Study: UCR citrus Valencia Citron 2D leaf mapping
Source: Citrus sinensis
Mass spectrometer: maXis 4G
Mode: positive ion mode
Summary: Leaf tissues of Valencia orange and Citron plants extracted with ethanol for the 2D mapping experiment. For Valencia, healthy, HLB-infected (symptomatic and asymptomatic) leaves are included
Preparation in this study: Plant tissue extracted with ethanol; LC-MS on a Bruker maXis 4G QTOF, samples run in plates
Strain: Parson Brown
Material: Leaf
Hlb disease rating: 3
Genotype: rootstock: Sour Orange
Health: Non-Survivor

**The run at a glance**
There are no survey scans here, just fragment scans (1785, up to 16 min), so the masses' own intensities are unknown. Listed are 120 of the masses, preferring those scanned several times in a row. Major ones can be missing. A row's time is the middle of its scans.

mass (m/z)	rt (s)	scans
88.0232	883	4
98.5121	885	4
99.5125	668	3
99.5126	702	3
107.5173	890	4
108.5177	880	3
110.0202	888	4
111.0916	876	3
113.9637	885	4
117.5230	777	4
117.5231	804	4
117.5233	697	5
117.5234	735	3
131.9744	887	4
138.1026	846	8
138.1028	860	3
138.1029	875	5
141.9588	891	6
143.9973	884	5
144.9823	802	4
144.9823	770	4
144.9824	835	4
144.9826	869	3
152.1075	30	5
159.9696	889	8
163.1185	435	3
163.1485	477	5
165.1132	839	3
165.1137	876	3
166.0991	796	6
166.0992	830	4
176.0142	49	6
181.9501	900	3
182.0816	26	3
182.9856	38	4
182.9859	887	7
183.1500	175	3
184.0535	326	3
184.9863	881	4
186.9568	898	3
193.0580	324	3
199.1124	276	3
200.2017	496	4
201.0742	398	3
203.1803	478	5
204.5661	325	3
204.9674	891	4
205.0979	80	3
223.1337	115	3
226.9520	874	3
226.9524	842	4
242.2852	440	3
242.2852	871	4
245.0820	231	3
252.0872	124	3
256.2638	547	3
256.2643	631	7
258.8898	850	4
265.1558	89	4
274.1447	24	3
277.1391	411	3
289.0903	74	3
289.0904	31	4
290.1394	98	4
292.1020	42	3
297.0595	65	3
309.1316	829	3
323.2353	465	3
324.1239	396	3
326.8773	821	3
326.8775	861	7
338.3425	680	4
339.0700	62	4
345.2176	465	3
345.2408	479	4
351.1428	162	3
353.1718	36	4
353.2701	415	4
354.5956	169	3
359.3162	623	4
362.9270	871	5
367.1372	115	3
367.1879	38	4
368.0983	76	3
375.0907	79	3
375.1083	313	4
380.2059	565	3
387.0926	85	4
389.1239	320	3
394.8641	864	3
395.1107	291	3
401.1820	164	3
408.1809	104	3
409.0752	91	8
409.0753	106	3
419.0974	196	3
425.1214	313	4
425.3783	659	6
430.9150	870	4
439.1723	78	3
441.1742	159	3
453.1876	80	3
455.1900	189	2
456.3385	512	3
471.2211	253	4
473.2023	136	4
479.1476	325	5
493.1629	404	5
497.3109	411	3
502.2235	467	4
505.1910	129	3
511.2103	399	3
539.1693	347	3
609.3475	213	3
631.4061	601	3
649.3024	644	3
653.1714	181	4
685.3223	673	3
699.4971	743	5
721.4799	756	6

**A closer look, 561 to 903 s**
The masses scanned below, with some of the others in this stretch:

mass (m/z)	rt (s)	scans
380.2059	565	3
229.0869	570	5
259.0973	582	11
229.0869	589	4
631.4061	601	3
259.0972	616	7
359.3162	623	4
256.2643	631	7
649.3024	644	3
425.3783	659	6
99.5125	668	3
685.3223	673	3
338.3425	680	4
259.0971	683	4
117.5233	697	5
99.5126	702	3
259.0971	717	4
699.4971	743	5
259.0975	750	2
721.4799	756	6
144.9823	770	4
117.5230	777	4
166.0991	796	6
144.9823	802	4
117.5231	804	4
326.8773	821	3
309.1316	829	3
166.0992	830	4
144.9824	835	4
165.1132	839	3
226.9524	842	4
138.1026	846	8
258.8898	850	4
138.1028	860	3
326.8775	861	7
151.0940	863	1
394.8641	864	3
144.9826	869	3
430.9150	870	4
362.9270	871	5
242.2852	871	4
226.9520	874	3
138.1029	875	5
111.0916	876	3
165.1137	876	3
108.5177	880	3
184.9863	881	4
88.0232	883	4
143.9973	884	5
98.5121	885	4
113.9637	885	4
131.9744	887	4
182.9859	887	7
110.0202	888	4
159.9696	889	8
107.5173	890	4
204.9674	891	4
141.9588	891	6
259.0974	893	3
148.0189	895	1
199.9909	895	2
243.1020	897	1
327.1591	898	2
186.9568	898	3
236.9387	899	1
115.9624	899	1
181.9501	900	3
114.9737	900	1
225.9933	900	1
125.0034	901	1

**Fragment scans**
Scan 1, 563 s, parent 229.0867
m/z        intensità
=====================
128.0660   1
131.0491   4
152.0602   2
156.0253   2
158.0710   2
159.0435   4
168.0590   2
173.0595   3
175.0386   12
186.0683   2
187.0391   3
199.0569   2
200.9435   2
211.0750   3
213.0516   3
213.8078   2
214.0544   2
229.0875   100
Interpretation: The ion is C14H13O3+. Estimated probability 0.94.
Annotated peaks:
  131.0491 = C9H7O+ loss of C5H6O2
  159.0435 = C10H7O2+ loss of C4H6O
  173.0595 = C11H9O2+ loss of C3H4O
  175.0386 = C10H7O3+ loss of C4H6
  187.0391 = C11H7O3+ loss of C3H6
  211.0750 = C14H11O2+ loss of H2O
  229.0875 = precursor

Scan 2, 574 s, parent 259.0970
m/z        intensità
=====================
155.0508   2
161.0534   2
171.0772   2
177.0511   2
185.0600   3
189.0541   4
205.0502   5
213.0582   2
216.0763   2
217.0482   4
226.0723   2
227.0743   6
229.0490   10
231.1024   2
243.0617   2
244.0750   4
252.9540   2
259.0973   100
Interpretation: The ion is C15H15O4+. Estimated probability 0.99.
Annotated peaks:
  185.0600 = C12H9O2+ loss of C3H6O2
  189.0541 = C11H9O3+ loss of C4H6O
  205.0502 = C11H9O4+ loss of C4H6
  217.0482 = C12H9O4+ loss of C3H6
  229.0490 = C13H9O4+ loss of C2H6
  231.1024 = C14H15O3+ loss of CO
  259.0973 = precursor
Possible structures for C15H14O4 [M+H]+ (probability):
  4-methoxy-8,8-dimethylpyrano[2,3-f]chromen-2-one, COc1cc(=O)oc2c3c(ccc12)OC(C)(C)C=C3 14%
  Xanthoxyletin, COc1c2c(cc3oc(=O)ccc13)OC(C)(C)C=C2 9%
  Alloxanthoxyletin, COc1cc2oc(=O)ccc2c2c1C=CC(C)(C)O2 8%
  5-Methoxyseselin, COc1cc2c(c3oc(=O)ccc13)C=CC(C)(C)O2 7%
  3-methoxy-8,8-dimethylpyrano[2,3-f]chromen-2-one, COc1cc2ccc3c(c2oc1=O)C=CC(C)(C)O3 5%
  other 57%

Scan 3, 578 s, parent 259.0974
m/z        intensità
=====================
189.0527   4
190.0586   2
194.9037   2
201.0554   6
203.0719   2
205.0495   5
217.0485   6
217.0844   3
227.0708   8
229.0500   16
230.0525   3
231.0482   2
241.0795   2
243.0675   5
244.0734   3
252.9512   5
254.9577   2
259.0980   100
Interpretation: The ion is C15H15O4+. Estimated probability 0.92.
Annotated peaks:
  189.0527 = C11H9O3+ loss of C4H6O
  201.0554 = C12H9O3+ loss of C3H6O
  203.0719 = C12H11O3+ loss of C3H4O
  205.0495 = C11H9O4+ loss of C4H6
  217.0485 = C12H9O4+ loss of C3H6
  217.0844 = C13H13O3+ loss of C2H2O
  227.0708 = C14H11O3+ loss of CH4O
  229.0500 = C13H9O4+ loss of C2H6
  259.0980 = precursor

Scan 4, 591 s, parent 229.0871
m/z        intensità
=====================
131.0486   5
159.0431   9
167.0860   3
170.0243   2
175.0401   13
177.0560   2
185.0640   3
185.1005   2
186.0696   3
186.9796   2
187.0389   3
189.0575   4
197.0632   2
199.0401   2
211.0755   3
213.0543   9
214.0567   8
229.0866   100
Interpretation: Ion C14H13O3+, likely [M+H]+ of C14H12O3; structure open. Estimated probability 0.92.
Annotated peaks:
  131.0486 = C9H7O+ loss of C5H6O2
  159.0431 = C10H7O2+ loss of C4H6O
  167.0860 = C13H11+ loss of CH2O3
  175.0401 = C10H7O3+ loss of C4H6
  177.0560 = C10H9O3+ loss of C4H4
  187.0389 = C11H7O3+ loss of C3H6
  199.0401 = C12H7O3+ loss of C2H6
  211.0755 = C14H11O2+ loss of H2O
  213.0543 = C13H9O3+ loss of CH4
  229.0866 = precursor
Possible structures for C14H12O3 [M+H]+ (probability):
  Seselin, CC1(C)C=Cc2c(ccc3ccc(=O)oc23)O1 18%
  Xanthyletin, CC1(C)C=Cc2cc3ccc(=O)oc3cc2O1 11%
  other 71%

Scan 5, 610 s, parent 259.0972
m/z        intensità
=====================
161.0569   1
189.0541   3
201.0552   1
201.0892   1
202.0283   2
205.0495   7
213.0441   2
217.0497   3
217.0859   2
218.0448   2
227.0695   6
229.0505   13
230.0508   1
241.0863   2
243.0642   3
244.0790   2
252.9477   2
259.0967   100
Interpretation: Ion C15H15O4+, likely [M+H]+ of C15H14O4; structure open. Estimated probability 0.83.
Annotated peaks:
  189.0541 = C11H9O3+ loss of C4H6O
  201.0552 = C12H9O3+ loss of C3H6O
  201.0892 = C13H13O2+ loss of C2H2O2
  205.0495 = C11H9O4+ loss of C4H6
  217.0497 = C12H9O4+ loss of C3H6
  217.0859 = C13H13O3+ loss of C2H2O
  227.0695 = C14H11O3+ loss of CH4O
  229.0505 = C13H9O4+ loss of C2H6
  241.0863 = C15H13O3+ loss of H2O
  243.0642 = C14H11O4+ loss of CH4
  259.0967 = precursor
Possible structures for C15H14O4 [M+H]+ (probability):
  Xanthoxyletin, COc1c2c(cc3oc(=O)ccc13)OC(C)(C)C=C2 24%
  5-Methoxyseselin, COc1cc2c(c3oc(=O)ccc13)C=CC(C)(C)O2 7%
  other 69%

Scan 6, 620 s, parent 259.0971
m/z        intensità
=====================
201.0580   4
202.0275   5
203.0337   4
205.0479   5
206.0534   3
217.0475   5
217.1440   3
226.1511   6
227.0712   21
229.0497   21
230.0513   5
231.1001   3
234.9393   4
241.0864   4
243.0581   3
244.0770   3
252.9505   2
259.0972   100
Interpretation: The ion is C15H15O4+. Estimated probability 0.99. Likely class: Coumarins and derivatives.
Annotated peaks:
  203.0337 = C11H7O4+ loss of C4H8
  205.0479 = C11H9O4+ loss of C4H6
  217.0475 = C12H9O4+ loss of C3H6
  227.0712 = C14H11O3+ loss of CH4O
  229.0497 = C13H9O4+ loss of C2H6
  231.1001 = C14H15O3+ loss of CO
  241.0864 = C15H13O3+ loss of H2O
  259.0972 = precursor
Possible structures for C15H14O4 [M+H]+ (probability):
  Xanthoxyletin, COc1c2c(cc3oc(=O)ccc13)OC(C)(C)C=C2 18%
  Alloxanthoxyletin, COc1cc2oc(=O)ccc2c2c1C=CC(C)(C)O2 9%
  Luvangetin, COc1c2c(cc3ccc(=O)oc13)C=CC(C)(C)O2 7%
  other 66%

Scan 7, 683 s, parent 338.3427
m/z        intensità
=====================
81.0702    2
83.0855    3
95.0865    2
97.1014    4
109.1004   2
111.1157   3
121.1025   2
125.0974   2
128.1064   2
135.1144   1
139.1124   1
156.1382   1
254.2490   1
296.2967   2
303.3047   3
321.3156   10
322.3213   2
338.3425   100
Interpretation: C22H43NO, [M+H]+: FA 22:1 amide or an isomer (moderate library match). (fatty acid amide).
Annotated peaks:
  81.0702 = C6H9+
  83.0855 = C6H11+
  95.0865 = C7H11+
  97.1014 = C7H13+
  109.1004 = C8H13+
  111.1157 = C8H15+
  121.1025 = C9H13+
  125.0974 = C8H13O+
  128.1064 = C7H14NO+
  139.1124 = C9H15O+
  156.1382 = C9H18NO+
  254.2490 = C16H32NO+ loss of C6H12
  303.3047 = C22H39+ loss of H2O + NH3
  321.3156 = C22H41O+ loss of NH3
  338.3425 = precursor

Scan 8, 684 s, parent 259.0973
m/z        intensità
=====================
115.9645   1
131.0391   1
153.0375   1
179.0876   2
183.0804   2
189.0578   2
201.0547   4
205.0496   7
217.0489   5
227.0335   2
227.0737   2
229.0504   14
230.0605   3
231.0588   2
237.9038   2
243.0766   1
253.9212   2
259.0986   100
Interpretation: The ion is C15H15O4+. Estimated probability 0.97.
Annotated peaks:
  183.0804 = C13H11O+ loss of C2H4O3
  201.0547 = C12H9O3+ loss of C3H6O
  205.0496 = C11H9O4+ loss of C4H6
  217.0489 = C12H9O4+ loss of C3H6
  229.0504 = C13H9O4+ loss of C2H6
  259.0986 = precursor
Possible structures for C15H14O4 [M+H]+ (probability):
  5-Methoxyseselin, COc1cc2c(c3oc(=O)ccc13)C=CC(C)(C)O2 10%
  Alloxanthoxyletin, COc1cc2oc(=O)ccc2c2c1C=CC(C)(C)O2 5%
  other 85%

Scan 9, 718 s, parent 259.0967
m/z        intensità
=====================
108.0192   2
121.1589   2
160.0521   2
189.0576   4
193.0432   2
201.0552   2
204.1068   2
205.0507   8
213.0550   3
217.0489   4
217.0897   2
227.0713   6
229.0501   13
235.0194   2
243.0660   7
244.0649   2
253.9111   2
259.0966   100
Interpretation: The ion is C15H15O4+. Estimated probability 0.99.
Annotated peaks:
  201.0552 = C12H9O3+ loss of C3H6O
  205.0507 = C11H9O4+ loss of C4H6
  213.0550 = C13H9O3+ loss of C2H6O
  217.0489 = C12H9O4+ loss of C3H6
  227.0713 = C14H11O3+ loss of CH4O
  229.0501 = C13H9O4+ loss of C2H6
  243.0660 = C14H11O4+ loss of CH4
  259.0966 = precursor
Possible structures for C15H14O4 [M+H]+ (probability):
  Xanthoxyletin, COc1c2c(cc3oc(=O)ccc13)OC(C)(C)C=C2 25%
  Alloxanthoxyletin, COc1cc2oc(=O)ccc2c2c1C=CC(C)(C)O2 5%
  Ptaeroxylin, CC1=CCc2c(cc3oc(C)cc(=O)c3c2O)OC1 3%
  other 67%

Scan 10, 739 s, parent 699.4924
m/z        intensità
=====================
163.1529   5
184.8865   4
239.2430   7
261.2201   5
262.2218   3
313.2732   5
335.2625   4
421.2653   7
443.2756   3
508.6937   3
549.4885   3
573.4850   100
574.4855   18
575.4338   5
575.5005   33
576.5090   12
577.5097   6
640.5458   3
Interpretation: Tentative composition C39H72O8P+. This scan alone may not settle the call. Estimated probability 0.79.
Annotated peaks:
  261.2201 = C18H29O+
  313.2732 = C19H37O3+
  573.4850 = C37H65O4+
  575.5005 = C37H67O4+
Possible structures for C39H71O8P [M+H]+ (probability):
  CCCCCC=CCC=CCCCCCCCC(=O)OC(COC(=O)CCCCCCCC=CCCCCCC)COP(=O)(O)OCC 9%
  CCC=CCC=CCC=CCCCCCCCC(=O)OC(COC(=O)CCCCCCCCCCCCCCC)COP(=O)(O)OCC 9%
  CCC=CCC=CCC=CCCCCCCCCCC(=O)OC(COC(=O)CCCCCCCCCCCCC)COP(=O)(O)OCC 6%
  CCCCC=CCC=CCCCCCCCC(=O)OC(COC(=O)CCCCCCCC=CCCCCCCC)COP(=O)(O)OCC 4%
  CCCC=CCCCCCCCC(=O)OCC(COP(=O)(O)OCC)OC(=O)CCCCCCCCCC=CCC=CCCCCCC 4%
  other 68%

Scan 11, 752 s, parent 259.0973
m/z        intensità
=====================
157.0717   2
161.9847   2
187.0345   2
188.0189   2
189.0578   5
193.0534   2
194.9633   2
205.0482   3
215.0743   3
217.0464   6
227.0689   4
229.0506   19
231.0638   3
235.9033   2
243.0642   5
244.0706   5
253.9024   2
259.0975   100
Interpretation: The ion is C15H15O4+. Estimated probability 0.91. Likely class: Coumarins and derivatives.
Annotated peaks:
  205.0482 = C11H9O4+ loss of C4H6
  227.0689 = C14H11O3+ loss of CH4O
  229.0506 = C13H9O4+ loss of C2H6
  231.0638 = C13H11O4+ loss of C2H4
  243.0642 = C14H11O4+ loss of CH4
  259.0975 = precursor
Possible structures for C15H14O4 [M+H]+ (probability):
  5-Methoxyseselin, COc1cc2c(c3oc(=O)ccc13)C=CC(C)(C)O2 10%
  Luvangetin, COc1c2c(cc3ccc(=O)oc13)C=CC(C)(C)O2 5%
  Alloxanthoxyletin, COc1cc2oc(=O)ccc2c2c1C=CC(C)(C)O2 4%
  other 81%

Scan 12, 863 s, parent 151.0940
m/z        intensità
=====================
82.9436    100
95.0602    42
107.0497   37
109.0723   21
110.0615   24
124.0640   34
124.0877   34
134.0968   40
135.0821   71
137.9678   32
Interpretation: No annotation.

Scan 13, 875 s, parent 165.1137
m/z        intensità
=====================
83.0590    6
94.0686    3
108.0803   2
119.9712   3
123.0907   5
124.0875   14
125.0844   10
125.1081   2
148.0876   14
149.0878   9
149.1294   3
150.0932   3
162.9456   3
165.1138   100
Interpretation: The ion is C8H13N4+. Estimated probability 0.90.
Annotated peaks:
  83.0590 = C4H7N2+ loss of C4H6N2
  108.0803 = C7H10N+ loss of CH3N3
  123.0907 = C7H11N2+ loss of CH2N2
  124.0875 = C6H10N3+ loss of C2H3N
  125.1081 = C7H13N2+ loss of CN2
  148.0876 = C8H10N3+ loss of NH3
  165.1138 = precursor

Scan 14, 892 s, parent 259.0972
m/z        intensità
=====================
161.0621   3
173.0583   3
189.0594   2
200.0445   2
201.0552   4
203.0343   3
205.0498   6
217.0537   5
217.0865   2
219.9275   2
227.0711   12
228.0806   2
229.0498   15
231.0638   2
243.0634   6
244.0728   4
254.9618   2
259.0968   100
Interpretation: Ion C15H15O4+, likely [M+H]+ of C15H14O4; structure open. Estimated probability 0.85.
Annotated peaks:
  173.0583 = C11H9O2+ loss of C4H6O2
  201.0552 = C12H9O3+ loss of C3H6O
  203.0343 = C11H7O4+ loss of C4H8
  205.0498 = C11H9O4+ loss of C4H6
  217.0865 = C13H13O3+ loss of C2H2O
  227.0711 = C14H11O3+ loss of CH4O
  229.0498 = C13H9O4+ loss of C2H6
  231.0638 = C13H11O4+ loss of C2H4
  243.0634 = C14H11O4+ loss of CH4
  259.0968 = precursor
Possible structures for C15H14O4 [M+H]+ (probability):
  Xanthoxyletin, COc1c2c(cc3oc(=O)ccc13)OC(C)(C)C=C2 24%
  5-Methoxyseselin, COc1cc2c(c3oc(=O)ccc13)C=CC(C)(C)O2 7%
  other 69%

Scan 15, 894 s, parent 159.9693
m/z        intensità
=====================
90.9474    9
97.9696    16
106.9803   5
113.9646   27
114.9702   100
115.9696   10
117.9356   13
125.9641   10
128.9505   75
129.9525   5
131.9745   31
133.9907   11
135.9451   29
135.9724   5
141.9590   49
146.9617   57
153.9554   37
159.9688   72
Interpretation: Reads as inorganic or metal-containing ion. Estimated probability 0.80.

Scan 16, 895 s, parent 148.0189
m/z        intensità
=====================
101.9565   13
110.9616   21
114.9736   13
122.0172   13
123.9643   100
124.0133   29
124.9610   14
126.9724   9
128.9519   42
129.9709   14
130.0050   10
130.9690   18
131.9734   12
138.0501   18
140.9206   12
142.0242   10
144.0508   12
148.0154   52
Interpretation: Reads as inorganic or metal-containing ion. This scan alone may not settle the call. Estimated probability 0.77.

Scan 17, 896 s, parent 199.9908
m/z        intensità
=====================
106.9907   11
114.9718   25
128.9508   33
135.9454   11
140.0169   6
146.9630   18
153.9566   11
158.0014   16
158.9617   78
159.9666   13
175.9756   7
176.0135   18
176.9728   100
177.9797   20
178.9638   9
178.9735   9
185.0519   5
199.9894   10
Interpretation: Reads as inorganic or metal-containing ion. Estimated probability 0.80.

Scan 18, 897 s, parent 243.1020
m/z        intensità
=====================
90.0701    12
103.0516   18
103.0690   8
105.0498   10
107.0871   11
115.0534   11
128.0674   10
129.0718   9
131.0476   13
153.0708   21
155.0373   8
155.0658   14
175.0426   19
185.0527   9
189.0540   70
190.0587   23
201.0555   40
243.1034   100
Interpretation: The ion is C15H15O3+.

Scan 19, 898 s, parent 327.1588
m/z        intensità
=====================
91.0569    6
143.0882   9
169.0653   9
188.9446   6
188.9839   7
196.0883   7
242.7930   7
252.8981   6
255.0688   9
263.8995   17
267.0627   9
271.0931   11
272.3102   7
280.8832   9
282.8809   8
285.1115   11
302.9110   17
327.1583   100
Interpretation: The ion is C20H23O4+. This scan alone may not settle the call.

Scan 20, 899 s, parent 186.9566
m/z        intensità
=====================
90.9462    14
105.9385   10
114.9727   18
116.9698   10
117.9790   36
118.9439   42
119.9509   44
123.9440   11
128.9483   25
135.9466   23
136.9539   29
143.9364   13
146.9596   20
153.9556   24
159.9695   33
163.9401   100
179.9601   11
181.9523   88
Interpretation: Reads as inorganic or metal-containing ion. Estimated probability 0.80.

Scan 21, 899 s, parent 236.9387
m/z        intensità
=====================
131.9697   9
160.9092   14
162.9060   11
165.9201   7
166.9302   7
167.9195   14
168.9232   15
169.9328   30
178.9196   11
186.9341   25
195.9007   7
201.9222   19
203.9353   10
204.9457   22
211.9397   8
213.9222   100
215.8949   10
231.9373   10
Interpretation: Reads as inorganic or metal-containing ion. Estimated probability 0.80.

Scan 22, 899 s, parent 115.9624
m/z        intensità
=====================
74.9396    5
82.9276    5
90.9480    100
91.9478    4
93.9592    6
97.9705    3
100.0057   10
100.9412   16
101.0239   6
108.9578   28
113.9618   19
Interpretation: Reads as inorganic or metal-containing ion. This scan alone may not settle the call. Estimated probability 0.76.

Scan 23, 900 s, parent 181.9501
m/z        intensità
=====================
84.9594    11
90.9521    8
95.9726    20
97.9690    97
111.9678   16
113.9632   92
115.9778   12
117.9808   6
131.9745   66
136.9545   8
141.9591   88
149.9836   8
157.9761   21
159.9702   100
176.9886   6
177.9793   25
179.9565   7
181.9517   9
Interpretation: Reads as inorganic or metal-containing ion. Estimated probability 0.80.

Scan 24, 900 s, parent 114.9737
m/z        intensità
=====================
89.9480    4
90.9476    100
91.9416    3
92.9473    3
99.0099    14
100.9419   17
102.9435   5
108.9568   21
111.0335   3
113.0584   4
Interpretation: Reads as inorganic or metal-containing ion. Estimated probability 0.80.

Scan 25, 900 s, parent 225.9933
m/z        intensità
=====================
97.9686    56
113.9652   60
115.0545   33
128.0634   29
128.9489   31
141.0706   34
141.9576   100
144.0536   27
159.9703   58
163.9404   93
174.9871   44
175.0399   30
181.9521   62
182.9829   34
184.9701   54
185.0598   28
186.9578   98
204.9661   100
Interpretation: Reads as inorganic or metal-containing ion. This scan alone may not settle the call. Estimated probability 0.75.

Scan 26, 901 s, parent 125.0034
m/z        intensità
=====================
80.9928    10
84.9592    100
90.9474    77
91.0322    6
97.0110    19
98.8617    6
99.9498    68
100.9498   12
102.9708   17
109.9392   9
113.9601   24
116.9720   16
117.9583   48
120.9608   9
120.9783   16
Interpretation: Reads as inorganic or metal-containing ion. Estimated probability 0.80.

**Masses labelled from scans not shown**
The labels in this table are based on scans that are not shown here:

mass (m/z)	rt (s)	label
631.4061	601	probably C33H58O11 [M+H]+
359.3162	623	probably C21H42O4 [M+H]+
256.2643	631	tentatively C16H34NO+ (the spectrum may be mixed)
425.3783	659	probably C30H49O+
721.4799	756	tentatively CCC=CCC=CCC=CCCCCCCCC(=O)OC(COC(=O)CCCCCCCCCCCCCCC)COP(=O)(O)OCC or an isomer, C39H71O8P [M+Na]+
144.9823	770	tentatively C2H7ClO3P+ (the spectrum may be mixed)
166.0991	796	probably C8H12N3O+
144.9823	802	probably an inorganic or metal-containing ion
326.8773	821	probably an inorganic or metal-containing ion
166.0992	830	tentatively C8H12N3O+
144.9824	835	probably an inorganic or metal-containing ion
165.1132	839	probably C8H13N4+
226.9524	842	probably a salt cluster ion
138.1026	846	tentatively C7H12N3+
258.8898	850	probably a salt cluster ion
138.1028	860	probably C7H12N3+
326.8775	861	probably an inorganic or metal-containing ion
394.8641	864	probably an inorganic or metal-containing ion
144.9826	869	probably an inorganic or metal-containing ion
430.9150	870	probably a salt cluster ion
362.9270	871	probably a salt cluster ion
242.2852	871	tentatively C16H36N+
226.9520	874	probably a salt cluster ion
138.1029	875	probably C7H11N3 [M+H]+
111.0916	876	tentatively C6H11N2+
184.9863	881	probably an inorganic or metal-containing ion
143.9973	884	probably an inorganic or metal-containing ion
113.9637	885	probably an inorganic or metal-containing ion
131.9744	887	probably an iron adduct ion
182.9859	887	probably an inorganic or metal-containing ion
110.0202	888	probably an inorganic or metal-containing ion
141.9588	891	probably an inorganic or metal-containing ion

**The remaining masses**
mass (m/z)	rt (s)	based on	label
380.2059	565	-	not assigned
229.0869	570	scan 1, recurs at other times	C14H13O3+ (perhaps background, or a peak's tail)
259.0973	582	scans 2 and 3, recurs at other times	C15H15O4+ (perhaps background, or a peak's tail)
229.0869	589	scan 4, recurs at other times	probably C14H12O3 [M+H]+ (perhaps background, or a peak's tail)
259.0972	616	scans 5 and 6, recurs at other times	probably C15H14O4 [M+H]+ (perhaps background, or a peak's tail)
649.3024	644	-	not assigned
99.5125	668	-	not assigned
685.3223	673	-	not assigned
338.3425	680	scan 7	tentatively FA 22:1 amide or an isomer, C22H43NO [M+H]+, usually a lab contaminant
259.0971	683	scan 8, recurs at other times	C15H15O4+ (perhaps background, or a peak's tail)
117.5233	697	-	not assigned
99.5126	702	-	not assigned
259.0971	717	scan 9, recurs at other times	C15H15O4+ (perhaps background, or a peak's tail)
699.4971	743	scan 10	tentatively C39H72O8P+
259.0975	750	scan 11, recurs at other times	C15H15O4+ (perhaps background, or a peak's tail)
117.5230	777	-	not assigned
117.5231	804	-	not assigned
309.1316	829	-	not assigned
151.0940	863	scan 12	not assigned
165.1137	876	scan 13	C8H13N4+
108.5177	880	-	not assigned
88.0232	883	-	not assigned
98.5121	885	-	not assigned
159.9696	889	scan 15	probably an inorganic or metal-containing ion
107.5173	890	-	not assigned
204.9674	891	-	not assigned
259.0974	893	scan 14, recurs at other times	probably C15H14O4 [M+H]+ (perhaps background, or a peak's tail)
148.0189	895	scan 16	probably an inorganic or metal-containing ion
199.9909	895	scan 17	probably an inorganic or metal-containing ion
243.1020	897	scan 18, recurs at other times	probably C15H15O3+ (perhaps background, or a peak's tail)
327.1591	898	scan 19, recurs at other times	probably C20H23O4+ (perhaps background, or a peak's tail)
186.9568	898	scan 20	probably an inorganic or metal-containing ion
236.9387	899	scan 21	probably an inorganic or metal-containing ion
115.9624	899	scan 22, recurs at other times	probably an inorganic or metal-containing ion (perhaps background, or a peak's tail)
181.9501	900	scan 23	probably an inorganic or metal-containing ion
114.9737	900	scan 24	probably an inorganic or metal-containing ion
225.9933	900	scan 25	probably an inorganic or metal-containing ion
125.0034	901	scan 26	probably an inorganic or metal-containing ion